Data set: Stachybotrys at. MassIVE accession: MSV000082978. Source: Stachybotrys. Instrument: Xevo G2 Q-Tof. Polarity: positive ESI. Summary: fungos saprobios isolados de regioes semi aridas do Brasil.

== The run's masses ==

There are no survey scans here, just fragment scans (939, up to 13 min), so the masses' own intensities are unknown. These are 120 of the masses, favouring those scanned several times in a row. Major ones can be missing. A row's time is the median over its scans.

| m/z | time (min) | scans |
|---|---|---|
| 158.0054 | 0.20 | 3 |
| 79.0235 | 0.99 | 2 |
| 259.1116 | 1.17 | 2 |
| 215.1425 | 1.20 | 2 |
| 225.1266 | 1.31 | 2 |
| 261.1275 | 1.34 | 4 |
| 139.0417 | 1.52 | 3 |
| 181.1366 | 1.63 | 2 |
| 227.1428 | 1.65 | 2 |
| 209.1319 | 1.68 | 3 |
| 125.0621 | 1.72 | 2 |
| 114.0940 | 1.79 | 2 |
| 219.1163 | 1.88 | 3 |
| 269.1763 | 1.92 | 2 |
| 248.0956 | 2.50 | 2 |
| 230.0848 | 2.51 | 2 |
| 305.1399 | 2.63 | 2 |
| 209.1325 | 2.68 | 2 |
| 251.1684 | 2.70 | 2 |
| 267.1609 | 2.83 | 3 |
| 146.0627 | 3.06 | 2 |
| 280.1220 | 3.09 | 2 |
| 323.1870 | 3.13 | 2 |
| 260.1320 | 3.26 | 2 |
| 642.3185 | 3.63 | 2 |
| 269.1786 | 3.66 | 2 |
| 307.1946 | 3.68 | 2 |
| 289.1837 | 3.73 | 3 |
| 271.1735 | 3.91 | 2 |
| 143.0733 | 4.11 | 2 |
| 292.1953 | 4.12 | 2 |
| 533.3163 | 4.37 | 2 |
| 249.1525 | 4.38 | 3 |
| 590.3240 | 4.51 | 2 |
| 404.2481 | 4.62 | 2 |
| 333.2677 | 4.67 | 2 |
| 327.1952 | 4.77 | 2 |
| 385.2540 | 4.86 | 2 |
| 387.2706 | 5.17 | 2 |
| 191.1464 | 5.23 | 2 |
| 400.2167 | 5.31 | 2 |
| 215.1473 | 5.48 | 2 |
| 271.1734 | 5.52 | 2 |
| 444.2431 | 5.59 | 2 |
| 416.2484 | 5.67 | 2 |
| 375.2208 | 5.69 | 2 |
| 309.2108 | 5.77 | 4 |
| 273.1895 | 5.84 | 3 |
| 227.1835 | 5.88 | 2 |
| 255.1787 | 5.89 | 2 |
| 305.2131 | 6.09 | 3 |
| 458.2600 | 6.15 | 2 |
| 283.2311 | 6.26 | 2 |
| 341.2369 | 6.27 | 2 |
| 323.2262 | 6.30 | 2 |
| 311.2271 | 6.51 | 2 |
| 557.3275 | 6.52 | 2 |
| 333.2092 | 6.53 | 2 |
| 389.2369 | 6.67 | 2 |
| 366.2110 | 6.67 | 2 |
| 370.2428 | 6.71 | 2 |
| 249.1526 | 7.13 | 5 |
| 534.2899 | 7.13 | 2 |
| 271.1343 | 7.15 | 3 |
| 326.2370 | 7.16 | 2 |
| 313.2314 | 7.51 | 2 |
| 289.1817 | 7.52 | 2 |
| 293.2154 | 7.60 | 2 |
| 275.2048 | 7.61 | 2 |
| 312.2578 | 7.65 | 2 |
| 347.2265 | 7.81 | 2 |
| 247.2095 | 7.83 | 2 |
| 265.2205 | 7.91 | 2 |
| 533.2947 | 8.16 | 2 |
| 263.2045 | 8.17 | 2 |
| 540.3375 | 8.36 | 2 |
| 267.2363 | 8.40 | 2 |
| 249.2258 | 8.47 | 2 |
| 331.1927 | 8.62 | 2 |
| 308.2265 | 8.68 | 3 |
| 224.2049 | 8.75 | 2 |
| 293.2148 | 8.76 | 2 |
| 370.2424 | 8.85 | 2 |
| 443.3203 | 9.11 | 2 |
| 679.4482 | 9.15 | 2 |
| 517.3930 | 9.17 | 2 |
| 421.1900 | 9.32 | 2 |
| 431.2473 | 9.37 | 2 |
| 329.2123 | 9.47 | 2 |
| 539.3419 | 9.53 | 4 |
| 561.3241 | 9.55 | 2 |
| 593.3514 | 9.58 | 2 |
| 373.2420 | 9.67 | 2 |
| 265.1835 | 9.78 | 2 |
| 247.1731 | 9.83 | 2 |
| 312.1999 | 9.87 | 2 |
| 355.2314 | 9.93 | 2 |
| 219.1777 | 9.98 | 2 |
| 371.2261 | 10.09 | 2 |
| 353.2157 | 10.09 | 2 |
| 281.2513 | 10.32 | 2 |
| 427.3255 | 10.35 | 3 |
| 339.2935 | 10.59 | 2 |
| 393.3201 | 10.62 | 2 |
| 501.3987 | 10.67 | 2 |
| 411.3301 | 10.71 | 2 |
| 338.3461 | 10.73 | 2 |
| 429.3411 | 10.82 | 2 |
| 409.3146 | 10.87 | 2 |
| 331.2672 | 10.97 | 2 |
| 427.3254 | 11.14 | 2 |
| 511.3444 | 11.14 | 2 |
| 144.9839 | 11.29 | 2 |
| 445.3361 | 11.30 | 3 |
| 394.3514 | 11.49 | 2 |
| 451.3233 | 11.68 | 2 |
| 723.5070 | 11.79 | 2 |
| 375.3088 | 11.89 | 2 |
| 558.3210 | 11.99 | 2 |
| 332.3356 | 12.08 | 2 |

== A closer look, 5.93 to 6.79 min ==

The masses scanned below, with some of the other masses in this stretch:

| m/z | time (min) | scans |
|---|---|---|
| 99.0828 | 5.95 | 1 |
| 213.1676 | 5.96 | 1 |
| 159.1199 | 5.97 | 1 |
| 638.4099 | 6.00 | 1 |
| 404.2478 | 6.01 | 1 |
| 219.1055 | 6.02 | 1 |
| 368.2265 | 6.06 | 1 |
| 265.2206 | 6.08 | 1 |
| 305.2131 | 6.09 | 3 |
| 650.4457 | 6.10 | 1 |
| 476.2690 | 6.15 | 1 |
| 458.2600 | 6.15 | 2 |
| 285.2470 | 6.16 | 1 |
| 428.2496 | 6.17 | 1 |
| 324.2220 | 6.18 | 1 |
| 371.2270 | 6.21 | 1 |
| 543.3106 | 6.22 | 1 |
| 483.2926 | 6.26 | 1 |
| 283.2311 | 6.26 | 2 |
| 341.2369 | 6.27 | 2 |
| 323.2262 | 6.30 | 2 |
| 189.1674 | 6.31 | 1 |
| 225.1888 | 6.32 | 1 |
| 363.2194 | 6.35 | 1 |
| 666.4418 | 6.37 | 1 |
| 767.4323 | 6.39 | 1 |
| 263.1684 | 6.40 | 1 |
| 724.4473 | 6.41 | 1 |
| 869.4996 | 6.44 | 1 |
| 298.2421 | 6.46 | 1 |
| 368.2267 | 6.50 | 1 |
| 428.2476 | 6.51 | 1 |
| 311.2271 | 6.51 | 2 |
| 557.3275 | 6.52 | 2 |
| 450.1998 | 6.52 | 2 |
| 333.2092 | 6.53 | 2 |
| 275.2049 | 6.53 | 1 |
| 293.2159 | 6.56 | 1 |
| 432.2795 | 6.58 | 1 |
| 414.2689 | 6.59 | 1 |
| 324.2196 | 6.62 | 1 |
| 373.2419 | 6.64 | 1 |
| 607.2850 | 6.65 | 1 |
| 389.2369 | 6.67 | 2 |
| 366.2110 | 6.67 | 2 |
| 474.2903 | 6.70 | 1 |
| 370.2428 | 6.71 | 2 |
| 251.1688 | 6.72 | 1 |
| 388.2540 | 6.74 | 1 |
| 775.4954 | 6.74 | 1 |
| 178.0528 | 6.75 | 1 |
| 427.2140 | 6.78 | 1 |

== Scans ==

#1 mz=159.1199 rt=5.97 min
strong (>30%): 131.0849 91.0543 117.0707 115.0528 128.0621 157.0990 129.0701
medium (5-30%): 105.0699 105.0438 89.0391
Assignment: Precursor loses C3H6 to 117.0707.

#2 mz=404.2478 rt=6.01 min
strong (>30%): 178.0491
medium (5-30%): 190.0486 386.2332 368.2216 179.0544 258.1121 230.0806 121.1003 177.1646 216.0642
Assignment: Ion C23H34NO5+, likely [M+H]+ of C23H33NO5; structure open.
Chance of each structure for C23H33NO5 [M+H]+: Chartarutine A, CC(=CCc1c(O)cc2c(c1O)CNC2=O)CCC=C(C)CCC(O)C(C)(C)O (14%) | CC(=CCCC1(C)Oc2c(c(O)cc3c2CNC3=O)CC1O)CCCC(C)(C)O (7%) | other (79%)
Assigned peaks: 386.2332: C23H32NO4+ | 368.2216: C23H30NO3+ | 258.1121: C15H16NO3+ | 230.0806: C13H12NO3+ | 216.0642: C12H10NO3+ | 190.0486: C10H8NO3+ | 178.0491: C9H8NO3+ | 177.1646: C13H21+ | 121.1003: C9H13+

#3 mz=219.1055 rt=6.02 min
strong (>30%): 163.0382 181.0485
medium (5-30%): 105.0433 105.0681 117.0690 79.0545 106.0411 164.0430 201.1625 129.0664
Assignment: Unassigned.

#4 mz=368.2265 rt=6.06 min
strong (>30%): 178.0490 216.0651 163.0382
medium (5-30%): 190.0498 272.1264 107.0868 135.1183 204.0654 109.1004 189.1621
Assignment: Elutes with scan 2, and the two masses fit one molecule, C23H33NO5, as [M+H]+ there and [M+H-2H2O]+ here. That would make the ion C23H30NO3+.
Assigned peaks: 272.1264: C16H18NO3+ | 216.0651: C12H10NO3+ | 204.0654: C11H10NO3+ | 190.0498: C10H8NO3+ | 189.1621: C14H21+ | 178.0490: C9H8NO3+ | 163.0382: C9H7O3+ | 109.1004: C8H13+

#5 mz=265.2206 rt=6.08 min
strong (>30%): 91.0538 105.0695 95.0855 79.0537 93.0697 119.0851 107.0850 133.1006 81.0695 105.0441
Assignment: Composition C17H29O2+; not identified further.
Assigned peaks: 133.1006: C10H13+ | 119.0851: C9H11+ | 107.0850: C8H11+ | 105.0695: C8H9+ | 95.0855: C7H11+ | 93.0697: C7H9+ | 91.0538: C7H7+ | 81.0695: C6H9+ | 79.0537: C6H7+

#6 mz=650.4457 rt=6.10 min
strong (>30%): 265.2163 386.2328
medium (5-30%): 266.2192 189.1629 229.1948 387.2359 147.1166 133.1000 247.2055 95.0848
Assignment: By mass alone: 147.1166 C11H15+, 95.0848 C7H11+.

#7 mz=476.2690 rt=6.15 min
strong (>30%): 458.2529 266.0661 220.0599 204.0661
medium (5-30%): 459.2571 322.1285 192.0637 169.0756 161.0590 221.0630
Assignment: Ion C26H38NO7+, likely [M+H]+ of C26H37NO7; structure open.
Assigned peaks: 458.2529: C26H36NO6+ | 322.1285: C16H20NO6+ | 266.0661: C12H12NO6+ | 220.0599: C11H10NO4+ | 204.0661: C11H10NO3+ | 161.0590: C10H9O2+

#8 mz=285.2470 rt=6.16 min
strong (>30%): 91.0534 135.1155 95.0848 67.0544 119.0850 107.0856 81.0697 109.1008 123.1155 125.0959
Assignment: Composition C17H33O3+; not identified further.
Assigned peaks: 135.1155: C10H15+ | 125.0959: C8H13O+ | 123.1155: C9H15+ | 119.0850: C9H11+ | 109.1008: C8H13+ | 107.0856: C8H11+ | 95.0848: C7H11+ | 91.0534: C7H7+ | 81.0697: C6H9+ | 67.0544: C5H7+

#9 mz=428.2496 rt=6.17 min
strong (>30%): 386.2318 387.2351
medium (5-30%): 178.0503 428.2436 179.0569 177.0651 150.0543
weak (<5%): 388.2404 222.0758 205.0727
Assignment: Ion C25H34NO5+, likely [M+H]+ of C25H33NO5; structure open. Class: Isoindoles and derivatives.
Assigned peaks: 428.2436: C25H34NO5+ precursor | 386.2318: C23H32NO4+ | 179.0569: C9H9NO3+• | 178.0503: C9H8NO3+ | 150.0543: C8H8NO2+

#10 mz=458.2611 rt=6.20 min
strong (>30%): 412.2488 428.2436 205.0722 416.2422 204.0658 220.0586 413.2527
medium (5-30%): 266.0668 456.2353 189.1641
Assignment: Ion C26H36NO6+, likely [M+H]+ of C26H35NO6; structure open. This scan alone may not settle the call.
Chance of each structure for C26H35NO6 [M+H]+: CC(C(=O)O)N1Cc2c(cc(O)c3c2OC2(C3)C(C)CCC3C(C)(C)C(O)CCC32C)C1=O (29%) | other (71%)
Assigned peaks: 428.2436: C25H34NO5+ | 416.2422: C24H34NO5+ | 412.2488: C25H34NO4+ | 266.0668: C12H12NO6+ | 220.0586: C11H10NO4+ | 205.0722: C11H11NO3+• | 204.0658: C11H10NO3+ | 189.1641: C14H21+

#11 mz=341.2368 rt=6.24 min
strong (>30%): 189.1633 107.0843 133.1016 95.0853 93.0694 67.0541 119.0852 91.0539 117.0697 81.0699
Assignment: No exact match. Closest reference: Oxandrolone, CC12COC(=O)CC1CCC1C2CCC2(C)C1CCC2(C)O ([M+H]+ 307.2268), shifted by +34.0055 (+H2O2). So [M+H]+ of C19H32O5. The formula is firmer than the structure.
Assigned peaks: 189.1633: C14H21+ | 133.1016: C10H13+ | 119.0852: C9H11+ | 117.0697: C9H9+ | 107.0843: C8H11+ | 95.0853: C7H11+ | 93.0694: C7H9+ | 91.0539: C7H7+ | 81.0699: C6H9+ | 67.0541: C5H7+

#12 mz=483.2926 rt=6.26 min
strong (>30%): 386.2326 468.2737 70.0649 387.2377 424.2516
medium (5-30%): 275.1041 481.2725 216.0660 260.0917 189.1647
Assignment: By mass alone: 70.0649 C4H8N+. Possible markers: 70.0649 (proline immonium). Tentative formulas, best first: C25H43N2O5S+, score 0.26.

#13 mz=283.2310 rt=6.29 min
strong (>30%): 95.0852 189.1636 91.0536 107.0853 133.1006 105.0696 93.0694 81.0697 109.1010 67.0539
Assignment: Composition C17H31O3+; not identified further.
Assigned peaks: 189.1636: C14H21+ | 133.1006: C10H13+ | 109.1010: C8H13+ | 107.0853: C8H11+ | 105.0696: C8H9+ | 95.0852: C7H11+ | 93.0694: C7H9+ | 91.0536: C7H7+ | 81.0697: C6H9+ | 67.0539: C5H7+

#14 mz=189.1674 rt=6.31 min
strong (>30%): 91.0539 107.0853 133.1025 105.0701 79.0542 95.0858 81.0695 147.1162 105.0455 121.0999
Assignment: Precursor loses C4H8 to 133.1025.

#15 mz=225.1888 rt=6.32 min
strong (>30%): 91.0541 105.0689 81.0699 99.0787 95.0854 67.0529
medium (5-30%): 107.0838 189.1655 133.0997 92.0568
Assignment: Best ion formula, uncertain: C14H25O2+. This ion alone may not settle the call.

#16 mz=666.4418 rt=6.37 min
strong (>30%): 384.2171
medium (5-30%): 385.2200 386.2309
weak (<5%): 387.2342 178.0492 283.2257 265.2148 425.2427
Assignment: Tentative formulas, best first: C40H60NO7+, score 0.19.

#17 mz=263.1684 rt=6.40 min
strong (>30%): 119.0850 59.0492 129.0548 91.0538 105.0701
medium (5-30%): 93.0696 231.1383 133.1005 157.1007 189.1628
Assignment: Level 4: C16H23O3+.
Assigned peaks: 231.1383: C15H19O2+ | 189.1628: C14H21+ | 157.1007: C12H13+ | 133.1005: C10H13+ | 129.0548: C6H9O3+ | 119.0850: C9H11+ | 105.0701: C8H9+ | 93.0696: C7H9+ | 91.0538: C7H7+ | 59.0492: C3H7O+

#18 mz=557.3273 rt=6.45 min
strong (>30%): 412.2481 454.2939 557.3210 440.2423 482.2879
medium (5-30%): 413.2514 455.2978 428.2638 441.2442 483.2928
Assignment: Ion C31H45N2O7+, likely [M+H]+ of C31H44N2O7; structure open. Class: Carboxylic acids and derivatives.
Assigned peaks: 557.3210: C31H45N2O7+ precursor | 482.2879: C29H40NO5+ | 454.2939: C28H40NO4+ | 440.2423: C26H34NO5+ | 428.2638: C22H38NO7+ | 412.2481: C25H34NO4+

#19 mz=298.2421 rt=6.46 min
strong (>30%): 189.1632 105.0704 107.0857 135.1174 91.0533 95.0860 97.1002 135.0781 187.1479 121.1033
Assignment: Best ion formula, uncertain: C17H32NO3+.
Assigned peaks: 189.1632: C14H21+ | 187.1479: C14H19+ | 135.1174: C10H15+ | 107.0857: C8H11+ | 105.0704: C8H9+ | 97.1002: C7H13+ | 95.0860: C7H11+ | 91.0533: C7H7+

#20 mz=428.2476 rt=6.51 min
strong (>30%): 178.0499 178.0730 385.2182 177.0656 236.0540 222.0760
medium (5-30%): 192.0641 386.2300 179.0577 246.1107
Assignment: Best ion formula, uncertain: C25H34NO5+.
Assigned peaks: 386.2300: C23H32NO4+ | 246.1107: C14H16NO3+ | 236.0540: C11H10NO5+ | 222.0760: C11H12NO4+ | 192.0641: C10H10NO3+ | 179.0577: C9H9NO3+• | 178.0499: C9H8NO3+

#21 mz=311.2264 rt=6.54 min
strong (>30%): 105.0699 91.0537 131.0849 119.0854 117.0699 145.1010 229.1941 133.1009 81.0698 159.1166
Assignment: Best ion formula, uncertain: C19H27N4+.
Assigned peaks: 229.1941: C17H25+ | 159.1166: C12H15+ | 145.1010: C11H13+ | 133.1009: C10H13+ | 131.0849: C10H11+ | 119.0854: C9H11+ | 117.0699: C9H9+ | 105.0699: C8H9+ | 91.0537: C7H7+ | 81.0698: C6H9+

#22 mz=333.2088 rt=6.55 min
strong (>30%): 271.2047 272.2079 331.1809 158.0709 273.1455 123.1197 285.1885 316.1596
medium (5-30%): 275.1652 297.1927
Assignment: Best ion formula, uncertain: C20H29O4+.

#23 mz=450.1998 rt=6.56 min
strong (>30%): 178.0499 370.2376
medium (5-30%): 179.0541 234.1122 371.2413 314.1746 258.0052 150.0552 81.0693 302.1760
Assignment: [M+H]+ of C23H31NO6S; a weak lead is Chartarutine C, CC(C)=CCCC(C)=CCCC(C)=CCc1c(O)cc2c(c1OS(=O)(=O)O)CNC2=O or something close to it. Class: Prenol lipids.
Chance of each structure for C23H31NO6S [M+H]+: Chartarutine C, CC(C)=CCCC(C)=CCCC(C)=CCc1c(O)cc2c(c1OS(=O)(=O)O)CNC2=O (11%) | other (89%)
Assigned peaks: 370.2376: C23H32NO3+ | 314.1746: C19H24NO3+ | 258.0052: C9H8NO6S+ | 234.1122: C13H16NO3+ | 178.0499: C9H8NO3+ | 150.0552: C8H8NO2+ | 81.0693: C6H9+

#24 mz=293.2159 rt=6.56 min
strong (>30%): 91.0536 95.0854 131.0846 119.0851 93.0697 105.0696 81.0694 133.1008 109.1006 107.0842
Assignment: Composition C18H29O3+; not identified further.
Assigned peaks: 133.1008: C10H13+ | 131.0846: C10H11+ | 119.0851: C9H11+ | 109.1006: C8H13+ | 107.0842: C8H11+ | 105.0696: C8H9+ | 95.0854: C7H11+ | 93.0697: C7H9+ | 91.0536: C7H7+ | 81.0694: C6H9+

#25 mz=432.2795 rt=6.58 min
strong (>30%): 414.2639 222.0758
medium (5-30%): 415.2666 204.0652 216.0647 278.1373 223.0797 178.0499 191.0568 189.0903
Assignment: Ion C25H38NO5+, likely [M+H]+ of C25H37NO5; structure open.
Assigned peaks: 414.2639: C25H36NO4+ | 278.1373: C15H20NO4+ | 222.0758: C11H12NO4+ | 216.0647: C12H10NO3+ | 204.0652: C11H10NO3+ | 189.0903: C12H13O2+ | 178.0499: C9H8NO3+

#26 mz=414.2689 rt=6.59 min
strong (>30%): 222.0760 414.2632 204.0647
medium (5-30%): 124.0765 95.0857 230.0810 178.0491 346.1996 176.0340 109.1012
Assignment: Appears at about the same time as scan 25, and together they fit one molecule, C25H37NO5, as [M+H]+ there and [M+H-H2O]+ here. So this ion is probably C25H36NO4+.
Chance of each structure for C25H35NO4 [M+H]+: CC(C)=CCCC(C)=CCCC(C)=CCc1c(O)cc2c(c1O)CN(CCO)C2=O (21%) | CCCCOc1c(OCC=C(C)CCC=C(C)C)c(=O)n(C)c2cc(OC)ccc12 (8%) | CCCCOc1c(OCC=C(C)CCC=C(C)C)c2ccc(OC)cc2n(C)c1=O (6%) | CCCCOc1ccc2c(OCC=C(C)CCC=C(C)C)c(OC)c(=O)n(C)c2c1 (4%) | other (61%)
Assigned peaks: 414.2632: C25H36NO4+ precursor | 346.1996: C20H28NO4+ | 230.0810: C13H12NO3+ | 222.0760: C11H12NO4+ | 204.0647: C11H10NO3+ | 178.0491: C9H8NO3+ | 176.0340: C9H6NO3+ | 124.0765: C7H10NO+ | 109.1012: C8H13+ | 95.0857: C7H11+

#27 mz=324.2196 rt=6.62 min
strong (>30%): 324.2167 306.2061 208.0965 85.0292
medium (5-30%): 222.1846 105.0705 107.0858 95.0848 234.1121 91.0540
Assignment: Composition C18H30NO4+; not identified further.
Assigned peaks: 324.2167: C18H30NO4+ precursor | 306.2061: C18H28NO3+ | 222.1846: C14H24NO+ | 208.0965: C11H14NO3+ | 107.0858: C8H11+ | 105.0705: C8H9+ | 95.0848: C7H11+ | 91.0540: C7H7+ | 85.0292: C4H5O2+

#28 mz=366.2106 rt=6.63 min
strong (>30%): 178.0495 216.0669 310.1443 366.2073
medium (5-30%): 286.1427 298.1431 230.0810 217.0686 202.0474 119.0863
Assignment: Precursor loses C4H8 to 310.1443, C5H8 to 298.1431. By mass alone: 119.0863 C9H11+.

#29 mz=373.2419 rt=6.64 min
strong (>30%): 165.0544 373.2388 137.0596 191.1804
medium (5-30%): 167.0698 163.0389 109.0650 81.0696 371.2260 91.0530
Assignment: Ion C23H33O4+, likely [M+H]+ of C23H32O4; structure open.
Chance of each structure for C23H32O4 [M+H]+: LL-Z1272.Episilon, CC(=CCc1c(O)cc(C)c(C=O)c1O)CCC1(C)C(C)CCC(=O)C1C (22%) | Cc1cc(O)c2c(c1C=O)OC1(C2)C(C)CCC2C(C)(C)C(O)CCC21C (20%) | Cc1c(C=O)cc(O)c2c1OC1(C2)C(C)CCC2C(C)(C)C(O)CCC21C (7%) | other (51%)
Assigned peaks: 373.2388: C23H33O4+ precursor | 191.1804: C14H23+ | 167.0698: C9H11O3+ | 165.0544: C9H9O3+ | 163.0389: C9H7O3+ | 137.0596: C8H9O2+ | 109.0650: C7H9O+ | 91.0530: C7H7+ | 81.0696: C6H9+

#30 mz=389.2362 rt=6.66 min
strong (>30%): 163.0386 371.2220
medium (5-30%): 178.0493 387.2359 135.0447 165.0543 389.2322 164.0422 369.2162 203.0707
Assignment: Level 4: C23H32O5 | [M+H]+.
Assigned peaks: 389.2322: C23H33O5+ precursor | 371.2220: C23H31O4+ | 203.0707: C12H11O3+ | 165.0543: C9H9O3+ | 163.0386: C9H7O3+ | 135.0447: C8H7O2+

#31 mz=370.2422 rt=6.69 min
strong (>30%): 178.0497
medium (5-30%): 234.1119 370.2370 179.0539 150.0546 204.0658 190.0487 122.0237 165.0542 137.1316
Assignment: [M+H]+ of C23H31NO3; a weak lead is Chartarutine B, CC(C)=CCCC(C)=CCCC(C)=CCc1c(O)cc2c(c1O)CNC2=O or something close to it. Class: Prenol lipids.
Chance of each structure for C23H31NO3 [M+H]+: Chartarutine B, CC(C)=CCCC(C)=CCCC(C)=CCc1c(O)cc2c(c1O)CNC2=O (23%) | other (77%)
Assigned peaks: 370.2370: C23H32NO3+ precursor | 234.1119: C13H16NO3+ | 204.0658: C11H10NO3+ | 190.0487: C10H8NO3+ | 178.0497: C9H8NO3+ | 165.0542: C9H9O3+ | 150.0546: C8H8NO2+ | 137.1316: C10H17+ | 122.0237: C6H4NO2+

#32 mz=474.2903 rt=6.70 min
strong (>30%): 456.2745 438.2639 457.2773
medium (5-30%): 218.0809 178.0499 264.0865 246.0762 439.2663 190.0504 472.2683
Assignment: Ion C27H40NO6+, likely [M+H]+ of C27H39NO6; structure open.
Chance of each structure for C27H39NO6 [M+H]+: CC(=CCc1c(O)cc2c(c1O)CN(CCCC(=O)O)C2=O)CCC=C(C)CCCC(C)(C)O (in silico) (9%) | CC(=CCCC1(C)Oc2c(c(O)cc3c2CN(CCCC(=O)O)C3=O)CC1O)CCCC(C)C (in silico) (4%) | other (87%)
Assigned peaks: 456.2745: C27H38NO5+ | 438.2639: C27H36NO4+ | 264.0865: C13H14NO5+ | 246.0762: C13H12NO4+ | 218.0809: C12H12NO3+ | 190.0504: C10H8NO3+ | 178.0499: C9H8NO3+

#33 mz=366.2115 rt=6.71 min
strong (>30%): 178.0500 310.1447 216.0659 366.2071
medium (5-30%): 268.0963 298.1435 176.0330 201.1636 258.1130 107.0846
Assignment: Precursor loses C4H8 to 310.1447, C5H8 to 298.1435. Tentative formulas, best first: C23H28NO3+, score 0.21.

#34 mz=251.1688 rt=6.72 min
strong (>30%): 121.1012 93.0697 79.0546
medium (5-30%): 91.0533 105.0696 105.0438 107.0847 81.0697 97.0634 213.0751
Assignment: Not annotated.

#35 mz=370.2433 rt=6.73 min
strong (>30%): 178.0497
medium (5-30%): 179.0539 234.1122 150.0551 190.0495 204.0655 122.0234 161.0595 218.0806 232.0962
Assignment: [M+H]+ of C23H31NO3; a weak lead is Chartarutine B, CC(C)=CCCC(C)=CCCC(C)=CCc1c(O)cc2c(c1O)CNC2=O or something close to it. Class: Prenol lipids.
Chance of each structure for C23H31NO3 [M+H]+: Chartarutine B, CC(C)=CCCC(C)=CCCC(C)=CCc1c(O)cc2c(c1O)CNC2=O (24%) | other (76%)
Assigned peaks: 234.1122: C13H16NO3+ | 232.0962: C13H14NO3+ | 218.0806: C12H12NO3+ | 204.0655: C11H10NO3+ | 190.0495: C10H8NO3+ | 178.0497: C9H8NO3+ | 161.0595: C10H9O2+ | 150.0551: C8H8NO2+ | 122.0234: C6H4NO2+

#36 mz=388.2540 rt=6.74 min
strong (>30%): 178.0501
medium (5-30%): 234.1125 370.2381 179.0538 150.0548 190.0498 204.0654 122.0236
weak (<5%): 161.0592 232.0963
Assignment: Ion C23H34NO4+, likely [M+H]+ of C23H33NO4; structure open. Class: Prenol lipids.
Assigned peaks: 370.2381: C23H32NO3+ | 234.1125: C13H16NO3+ | 232.0963: C13H14NO3+ | 204.0654: C11H10NO3+ | 190.0498: C10H8NO3+ | 178.0501: C9H8NO3+ | 161.0592: C10H9O2+ | 150.0548: C8H8NO2+ | 122.0236: C6H4NO2+

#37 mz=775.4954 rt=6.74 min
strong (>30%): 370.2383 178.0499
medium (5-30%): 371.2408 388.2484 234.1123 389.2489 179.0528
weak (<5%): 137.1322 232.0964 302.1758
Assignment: Comes out with scan 36, and together they fit one molecule, C23H33NO4, as [M+H]+ there and [2M+H]+ here. The ion is then C46H67N2O8+.
Assigned peaks: 388.2484: C23H34NO4+ | 370.2383: C23H32NO3+ | 234.1123: C13H16NO3+ | 178.0499: C9H8NO3+

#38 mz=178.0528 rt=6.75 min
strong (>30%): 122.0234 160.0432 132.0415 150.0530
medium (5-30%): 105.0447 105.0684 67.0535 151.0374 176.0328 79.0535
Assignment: Composition C9H8NO3+; not identified further. May be an in-source fragment.

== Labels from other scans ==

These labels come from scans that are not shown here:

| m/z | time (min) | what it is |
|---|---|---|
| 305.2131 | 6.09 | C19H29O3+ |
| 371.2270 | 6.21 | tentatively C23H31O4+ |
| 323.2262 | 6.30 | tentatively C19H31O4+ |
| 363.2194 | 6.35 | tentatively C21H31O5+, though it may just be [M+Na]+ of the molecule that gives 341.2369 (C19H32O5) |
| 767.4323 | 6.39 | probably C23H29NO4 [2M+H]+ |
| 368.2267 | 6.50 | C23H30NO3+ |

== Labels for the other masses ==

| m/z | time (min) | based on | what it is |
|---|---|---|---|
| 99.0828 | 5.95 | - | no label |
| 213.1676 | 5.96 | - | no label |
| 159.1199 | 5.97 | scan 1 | no label |
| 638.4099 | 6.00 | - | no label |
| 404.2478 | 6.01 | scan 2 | probably C23H33NO5 [M+H]+ |
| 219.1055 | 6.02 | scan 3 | no label |
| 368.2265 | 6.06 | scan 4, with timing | probably [M+H-2H2O]+ of the molecule that gives 404.2478 (C23H33NO5) |
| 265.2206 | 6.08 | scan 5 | C17H29O2+ |
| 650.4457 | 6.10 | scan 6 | no label |
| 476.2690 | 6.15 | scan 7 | probably C26H37NO7 [M+H]+ |
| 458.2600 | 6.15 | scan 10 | probably C26H35NO6 [M+H]+ |
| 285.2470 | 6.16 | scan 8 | C17H33O3+ |
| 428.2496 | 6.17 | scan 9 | probably C25H33NO5 [M+H]+ |
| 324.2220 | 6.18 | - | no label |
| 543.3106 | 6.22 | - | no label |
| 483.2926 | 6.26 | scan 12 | no label |
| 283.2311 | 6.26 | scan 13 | C17H31O3+ |
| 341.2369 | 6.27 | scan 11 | probably C19H32O5 [M+H]+ |
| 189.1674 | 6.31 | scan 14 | no label |
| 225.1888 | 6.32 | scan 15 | tentatively C14H25O2+ |
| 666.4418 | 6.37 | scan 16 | no label |
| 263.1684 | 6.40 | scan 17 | C16H23O3+ |
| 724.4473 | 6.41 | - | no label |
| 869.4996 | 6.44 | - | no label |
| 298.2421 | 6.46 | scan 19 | tentatively C17H32NO3+ |
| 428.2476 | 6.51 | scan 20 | tentatively C25H34NO5+ |
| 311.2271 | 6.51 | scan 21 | tentatively C19H27N4+ |
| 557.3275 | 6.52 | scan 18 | probably C31H44N2O7 [M+H]+ |
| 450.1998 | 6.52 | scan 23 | tentatively Chartarutine C or an isomer, C23H31NO6S [M+H]+ |
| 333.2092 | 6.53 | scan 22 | tentatively C20H29O4+ |
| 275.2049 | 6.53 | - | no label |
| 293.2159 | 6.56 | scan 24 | C18H29O3+ |
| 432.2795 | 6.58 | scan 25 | probably C25H37NO5 [M+H]+ |
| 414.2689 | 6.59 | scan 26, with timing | probably [M+H-H2O]+ of the molecule that gives 432.2795 (C25H37NO5) |
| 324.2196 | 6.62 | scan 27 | C18H30NO4+ |
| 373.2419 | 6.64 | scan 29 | probably C23H32O4 [M+H]+ |
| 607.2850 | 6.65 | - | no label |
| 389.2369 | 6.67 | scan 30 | probably C23H32O5 [M+H]+ |
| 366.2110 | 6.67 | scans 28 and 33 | no label |
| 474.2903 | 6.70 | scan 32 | probably C27H39NO6 [M+H]+ |
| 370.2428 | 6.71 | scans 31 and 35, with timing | tentatively Chartarutine B or an isomer, C23H31NO3 [M+H]+, though it may just be [M+H-H2O]+ of the molecule that gives 388.2540 (C23H33NO4) |
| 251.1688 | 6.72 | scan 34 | no label |
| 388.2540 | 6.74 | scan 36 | probably C23H33NO4 [M+H]+ |
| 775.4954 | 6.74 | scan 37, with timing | probably [2M+H]+ of the molecule that gives 388.2540 (C23H33NO4) |
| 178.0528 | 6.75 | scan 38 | probably C9H8NO3+ |
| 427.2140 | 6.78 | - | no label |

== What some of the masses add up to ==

- At 6.01 min, 2 masses probably come from one molecule, C23H33NO5: 404.2478 [M+H]+ and 368.2265 [M+H-2H2O]+.
- At 6.58 min, 2 masses probably come from one molecule, C25H37NO5: 432.2795 [M+H]+ and 414.2689 [M+H-H2O]+.
- At 6.74 min, 2 masses probably come from one molecule, C23H33NO4: 388.2540 [M+H]+ and 775.4954 [2M+H]+.